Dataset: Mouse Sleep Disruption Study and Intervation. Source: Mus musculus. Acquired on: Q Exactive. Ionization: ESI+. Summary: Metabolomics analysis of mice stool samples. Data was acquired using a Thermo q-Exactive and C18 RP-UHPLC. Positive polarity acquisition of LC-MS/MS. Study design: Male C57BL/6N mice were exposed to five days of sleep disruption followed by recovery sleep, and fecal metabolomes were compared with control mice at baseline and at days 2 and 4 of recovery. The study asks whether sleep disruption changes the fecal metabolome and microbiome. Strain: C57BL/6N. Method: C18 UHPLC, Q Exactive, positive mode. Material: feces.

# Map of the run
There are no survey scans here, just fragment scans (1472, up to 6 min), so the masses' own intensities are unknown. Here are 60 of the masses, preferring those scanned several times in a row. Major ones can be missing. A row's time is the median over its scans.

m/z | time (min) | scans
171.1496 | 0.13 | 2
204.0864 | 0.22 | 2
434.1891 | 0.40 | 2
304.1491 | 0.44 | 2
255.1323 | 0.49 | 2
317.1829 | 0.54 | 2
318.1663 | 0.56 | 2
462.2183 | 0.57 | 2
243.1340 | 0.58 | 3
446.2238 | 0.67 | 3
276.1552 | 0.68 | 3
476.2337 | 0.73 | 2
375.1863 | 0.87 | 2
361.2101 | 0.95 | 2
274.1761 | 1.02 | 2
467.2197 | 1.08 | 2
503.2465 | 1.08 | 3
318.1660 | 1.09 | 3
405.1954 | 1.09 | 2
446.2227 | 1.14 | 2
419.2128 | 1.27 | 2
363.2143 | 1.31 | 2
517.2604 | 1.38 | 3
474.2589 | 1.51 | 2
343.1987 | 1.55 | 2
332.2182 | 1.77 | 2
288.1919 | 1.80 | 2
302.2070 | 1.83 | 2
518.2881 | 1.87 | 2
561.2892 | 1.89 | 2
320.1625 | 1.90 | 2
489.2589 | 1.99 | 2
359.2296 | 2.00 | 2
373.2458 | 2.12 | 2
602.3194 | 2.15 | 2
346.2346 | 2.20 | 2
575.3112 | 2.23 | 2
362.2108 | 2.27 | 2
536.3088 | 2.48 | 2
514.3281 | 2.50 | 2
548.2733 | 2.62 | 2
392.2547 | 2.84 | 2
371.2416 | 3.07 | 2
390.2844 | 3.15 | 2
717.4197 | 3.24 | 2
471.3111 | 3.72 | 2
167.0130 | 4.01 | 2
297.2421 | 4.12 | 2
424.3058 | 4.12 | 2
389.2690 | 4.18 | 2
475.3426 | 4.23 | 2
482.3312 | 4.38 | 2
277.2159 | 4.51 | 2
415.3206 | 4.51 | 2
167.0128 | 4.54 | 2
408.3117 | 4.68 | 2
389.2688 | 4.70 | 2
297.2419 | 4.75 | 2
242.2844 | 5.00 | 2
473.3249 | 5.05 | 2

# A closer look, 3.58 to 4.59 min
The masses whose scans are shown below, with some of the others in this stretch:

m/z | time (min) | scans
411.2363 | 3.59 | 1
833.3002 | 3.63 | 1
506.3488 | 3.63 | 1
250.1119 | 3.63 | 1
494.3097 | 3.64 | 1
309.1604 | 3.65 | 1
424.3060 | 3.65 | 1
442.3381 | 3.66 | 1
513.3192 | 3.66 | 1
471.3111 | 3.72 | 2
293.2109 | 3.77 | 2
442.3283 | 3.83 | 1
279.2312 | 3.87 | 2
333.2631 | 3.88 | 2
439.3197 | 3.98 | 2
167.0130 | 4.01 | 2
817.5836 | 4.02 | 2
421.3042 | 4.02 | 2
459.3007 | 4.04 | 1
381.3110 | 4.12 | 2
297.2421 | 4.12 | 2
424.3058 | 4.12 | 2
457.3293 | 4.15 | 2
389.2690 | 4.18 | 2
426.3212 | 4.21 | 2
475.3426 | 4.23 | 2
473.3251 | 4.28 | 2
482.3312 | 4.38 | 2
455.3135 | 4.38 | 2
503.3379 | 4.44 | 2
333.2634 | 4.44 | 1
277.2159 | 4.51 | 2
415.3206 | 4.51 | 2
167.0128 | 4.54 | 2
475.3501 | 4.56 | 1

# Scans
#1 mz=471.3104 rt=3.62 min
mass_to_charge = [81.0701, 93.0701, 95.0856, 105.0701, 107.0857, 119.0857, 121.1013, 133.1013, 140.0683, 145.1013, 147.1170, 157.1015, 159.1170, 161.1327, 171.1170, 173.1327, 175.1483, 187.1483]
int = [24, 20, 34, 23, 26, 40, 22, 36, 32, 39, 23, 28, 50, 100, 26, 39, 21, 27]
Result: Likely formula C29H42O5 ([M+H]+, ion C29H43O5+). (p = 0.86).
Fragment ions:
- 187.1483 C14H19+
- 175.1483 C13H19+
- 173.1327 C13H17+
- 171.1170 C13H15+
- 161.1327 C12H17+
- 159.1170 C12H15+
- 157.1015 C12H13+
- 147.1170 C11H15+
- 145.1013 C11H13+
- 133.1013 C10H13+
- 121.1013 C9H13+
- 119.0857 C9H11+
- 107.0857 C8H11+
- 105.0701 C8H9+
- 95.0856 C7H11+
- 93.0701 C7H9+
- 81.0701 C6H9+

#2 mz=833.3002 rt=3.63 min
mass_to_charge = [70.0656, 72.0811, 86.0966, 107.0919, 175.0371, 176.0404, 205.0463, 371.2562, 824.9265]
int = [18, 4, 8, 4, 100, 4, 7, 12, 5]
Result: Small ions: 86.0966 C5H12N+, 70.0656 C4H8N+. No formula scored well. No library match.

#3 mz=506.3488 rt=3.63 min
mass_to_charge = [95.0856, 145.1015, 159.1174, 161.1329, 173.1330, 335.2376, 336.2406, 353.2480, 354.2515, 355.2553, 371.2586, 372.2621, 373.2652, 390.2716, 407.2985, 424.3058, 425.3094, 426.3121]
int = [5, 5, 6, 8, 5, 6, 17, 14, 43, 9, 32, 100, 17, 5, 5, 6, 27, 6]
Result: Composition C29H48NO6+; not identified further. This scan alone may not settle the call. Some main peaks are unassigned, so the spectrum may be mixed.

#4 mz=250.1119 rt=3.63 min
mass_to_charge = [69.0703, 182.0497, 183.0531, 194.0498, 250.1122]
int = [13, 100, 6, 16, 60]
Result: Tentatively N-(3-methylbut-2-enyl)-2-methylsulfanyl-7H-purin-6-amine, CSc1nc(NCC=C(C)C)c2[nH]cnc2n1 (C11H15N5S, [M+H]+). (p = 0.62).
Fragment ions:
- 250.1122 C11H16N5S+ (precursor)
- 194.0498 C7H8N5S+ loss of C4H8
- 182.0497 C6H8N5S+ loss of C5H8
- 69.0703 C5H9+ loss of C6H7N5S
Chance of each structure for C11H15N5S [M+H]+:
- 0.62 N-(3-methylbut-2-enyl)-2-methylsulfanyl-7H-purin-6-amine, CSc1nc(NCC=C(C)C)c2[nH]cnc2n1
- 0.38 not listed

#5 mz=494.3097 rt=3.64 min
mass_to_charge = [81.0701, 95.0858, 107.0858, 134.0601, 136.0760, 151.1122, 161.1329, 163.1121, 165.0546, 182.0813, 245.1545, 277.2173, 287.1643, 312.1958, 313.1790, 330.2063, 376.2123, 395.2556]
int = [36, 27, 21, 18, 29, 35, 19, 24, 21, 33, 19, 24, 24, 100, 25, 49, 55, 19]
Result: Likely formula C27H43NO7 ([M+H]+, ion C27H44NO7+). (p = 0.72).
Fragment ions:
- 376.2123 C21H30NO5+ loss of C6H14O2
- 330.2063 C20H28NO3+ loss of C7H16O4
- 287.1643 C18H23O3+
- 277.2173 C18H29O2+
- 245.1545 C16H21O2+
- 182.0813 C9H12NO3+
- 165.0546 C9H9O3+
- 163.1121 C11H15O+
- 161.1329 C12H17+
- 151.1122 C10H15O+
- 136.0760 C8H10NO+
- 134.0601 C8H8NO+
- 107.0858 C8H11+
- 95.0858 C7H11+
- 81.0701 C6H9+

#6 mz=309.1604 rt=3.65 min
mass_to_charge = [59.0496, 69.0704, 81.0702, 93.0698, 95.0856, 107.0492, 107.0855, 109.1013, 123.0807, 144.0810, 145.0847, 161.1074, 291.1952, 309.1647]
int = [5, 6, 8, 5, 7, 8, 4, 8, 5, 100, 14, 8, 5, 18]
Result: Likely formula C19H20N2O2 ([M+H]+, ion C19H21N2O2+). (p = 0.73).
Fragment ions:
- 161.1074 C10H13N2+ loss of C9H8O2
- 144.0810 C10H10N+ loss of C9H11NO2
- 123.0807 C8H11O+ loss of C11H10N2O
- 109.1013 C8H13+
- 107.0855 C8H11+
- 107.0492 C7H7O+
- 95.0856 C7H11+
- 93.0698 C7H9+
- 81.0702 C6H9+
- 69.0704 C5H9+
- 59.0496 C3H7O+

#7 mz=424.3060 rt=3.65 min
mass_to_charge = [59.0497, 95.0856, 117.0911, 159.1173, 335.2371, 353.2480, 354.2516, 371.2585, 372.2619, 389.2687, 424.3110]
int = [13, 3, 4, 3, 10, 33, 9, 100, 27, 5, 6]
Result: Likely 3-Dehydrocholic acid, CC(CCC(=O)O)C1CCC2C3C(O)CC4CC(=O)CCC4(C)C3CC(O)C12C or a close isomer (C24H38O5, [M+NH4]+). (p = 0.87).
Fragment ions:
- 424.3110 C24H42NO5+ (precursor)
- 389.2687 C24H37O4+ loss of H2O + NH3
- 371.2585 C24H35O3+ loss of 2 H2O + NH3
- 353.2480 C24H33O2+
- 335.2371 C24H31O+
- 117.0911 C6H13O2+
- 59.0497 C3H7O+
Chance of each structure for C24H38O5 [M+NH4]+:
- 0.39 3-Dehydrocholic acid, CC(CCC(=O)O)C1CCC2C3C(O)CC4CC(=O)CCC4(C)C3CC(O)C12C
- 0.61 not listed

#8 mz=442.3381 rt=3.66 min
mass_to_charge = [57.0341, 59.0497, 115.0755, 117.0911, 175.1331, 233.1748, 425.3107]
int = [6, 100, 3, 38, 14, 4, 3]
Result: [M+NH4]+ of C21H44O8, probably PPG (7), CC(O)COC(C)COC(C)COC(C)COC(C)COC(C)COC(C)CO. (p = 0.85). Class: Organooxygen compounds.
Fragment ions:
- 175.1331 C9H19O3+
- 117.0911 C6H13O2+
- 59.0497 C3H7O+
- 57.0341 C3H5O+
Chance of each structure for C21H44O8 [M+NH4]+:
- 0.85 PPG (7), CC(O)COC(C)COC(C)COC(C)COC(C)COC(C)COC(C)CO
- 0.03 CC(O)COCC(C)OCC(C)OCC(C)OCC(C)OCC(C)OCC(C)O
- 0.12 not listed

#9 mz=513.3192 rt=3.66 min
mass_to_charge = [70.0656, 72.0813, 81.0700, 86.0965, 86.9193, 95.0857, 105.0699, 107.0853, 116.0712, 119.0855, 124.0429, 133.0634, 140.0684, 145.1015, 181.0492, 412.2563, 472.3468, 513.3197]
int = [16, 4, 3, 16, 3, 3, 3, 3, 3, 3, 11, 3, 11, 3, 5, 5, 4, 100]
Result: Small ions: 145.1015 C11H13+, 119.0855 C9H11+, 116.0712 C5H10NO2+, 107.0853 C8H11+, 105.0699 C8H9+, 95.0857 C7H11+, 86.0965 C5H12N+, 81.0700 C6H9+, 72.0813 C4H10N+, 70.0656 C4H8N+. No formula scored well. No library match.

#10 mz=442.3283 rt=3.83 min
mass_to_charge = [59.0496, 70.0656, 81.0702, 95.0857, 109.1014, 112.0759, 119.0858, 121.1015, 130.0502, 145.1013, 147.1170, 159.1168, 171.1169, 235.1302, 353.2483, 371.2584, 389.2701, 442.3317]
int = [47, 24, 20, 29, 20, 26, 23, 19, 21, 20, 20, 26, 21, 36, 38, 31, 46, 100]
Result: Small ions: 171.1169 C13H15+, 159.1168 C12H15+, 147.1170 C11H15+, 145.1013 C11H13+, 130.0502 C5H8NO3+, 121.1015 C9H13+, 119.0858 C9H11+, 109.1014 C8H13+, 95.0857 C7H11+, 81.0702 C6H9+, 70.0656 C4H8N+, 59.0496 C3H7O+. Tentative formulas, best first: C23H44N3O5+ 0.19; C21H49NO6P+ 0.16. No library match.

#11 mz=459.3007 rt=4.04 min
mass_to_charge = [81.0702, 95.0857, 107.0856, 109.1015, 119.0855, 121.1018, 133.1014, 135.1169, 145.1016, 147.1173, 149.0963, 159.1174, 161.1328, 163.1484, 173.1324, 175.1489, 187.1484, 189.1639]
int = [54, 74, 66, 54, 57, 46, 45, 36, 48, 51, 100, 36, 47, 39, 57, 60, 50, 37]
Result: Small ions: 173.1324 C13H17+, 163.1484 C12H19+, 161.1328 C12H17+, 159.1174 C12H15+, 147.1173 C11H15+, 145.1016 C11H13+, 135.1169 C10H15+, 133.1014 C10H13+, 121.1018 C9H13+, 119.0855 C9H11+, 109.1015 C8H13+, 107.0856 C8H11+, 95.0857 C7H11+, 81.0702 C6H9+. Tentative formulas, best first: C30H39N2O2+ 0.29. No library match.

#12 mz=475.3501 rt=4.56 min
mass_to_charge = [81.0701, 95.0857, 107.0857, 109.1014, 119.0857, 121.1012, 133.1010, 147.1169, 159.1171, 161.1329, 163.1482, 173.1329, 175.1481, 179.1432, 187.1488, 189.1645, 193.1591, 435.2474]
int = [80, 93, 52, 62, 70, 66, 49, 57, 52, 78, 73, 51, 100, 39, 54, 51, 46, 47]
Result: Small ions: 173.1329 C13H17+, 163.1482 C12H19+, 161.1329 C12H17+, 159.1171 C12H15+, 147.1169 C11H15+, 133.1010 C10H13+, 121.1012 C9H13+, 119.0857 C9H11+, 109.1014 C8H13+, 107.0857 C8H11+, 95.0857 C7H11+, 81.0701 C6H9+. Tentative formulas, best first: C23H47N4O6+ 0.09. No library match.

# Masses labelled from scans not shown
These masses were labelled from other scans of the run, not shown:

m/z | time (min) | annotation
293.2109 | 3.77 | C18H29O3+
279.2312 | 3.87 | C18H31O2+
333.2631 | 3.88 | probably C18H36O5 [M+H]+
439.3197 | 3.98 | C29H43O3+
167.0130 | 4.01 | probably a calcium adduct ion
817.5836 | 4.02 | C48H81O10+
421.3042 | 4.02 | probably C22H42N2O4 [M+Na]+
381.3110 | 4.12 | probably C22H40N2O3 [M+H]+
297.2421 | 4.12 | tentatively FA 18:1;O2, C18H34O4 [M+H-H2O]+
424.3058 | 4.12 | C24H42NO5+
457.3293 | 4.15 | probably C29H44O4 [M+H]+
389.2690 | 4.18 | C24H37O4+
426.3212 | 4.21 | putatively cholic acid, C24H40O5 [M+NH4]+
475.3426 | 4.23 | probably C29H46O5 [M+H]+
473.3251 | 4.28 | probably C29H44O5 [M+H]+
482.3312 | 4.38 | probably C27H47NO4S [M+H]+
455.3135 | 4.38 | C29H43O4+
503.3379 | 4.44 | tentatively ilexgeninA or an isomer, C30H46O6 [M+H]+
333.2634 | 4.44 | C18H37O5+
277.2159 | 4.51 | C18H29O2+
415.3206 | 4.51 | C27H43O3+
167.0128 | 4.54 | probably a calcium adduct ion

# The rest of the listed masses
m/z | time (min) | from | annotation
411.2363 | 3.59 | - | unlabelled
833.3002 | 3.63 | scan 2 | unlabelled
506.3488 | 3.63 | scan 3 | probably C29H48NO6+ (the spectrum may be mixed)
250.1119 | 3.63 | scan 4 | tentatively N-(3-methylbut-2-enyl)-2-methylsulfanyl-7H-purin-6-amine, C11H15N5S [M+H]+
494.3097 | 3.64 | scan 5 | probably C27H43NO7 [M+H]+
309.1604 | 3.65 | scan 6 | probably C19H20N2O2 [M+H]+
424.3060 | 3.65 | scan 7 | likely 3-Dehydrocholic acid or an isomer, C24H38O5 [M+NH4]+
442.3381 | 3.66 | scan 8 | likely PPG (7), C21H44O8 [M+NH4]+, usually a lab contaminant
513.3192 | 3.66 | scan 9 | unlabelled
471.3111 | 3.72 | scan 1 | probably C29H42O5 [M+H]+
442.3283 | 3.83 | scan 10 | unlabelled
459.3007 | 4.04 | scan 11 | unlabelled
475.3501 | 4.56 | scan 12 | unlabelled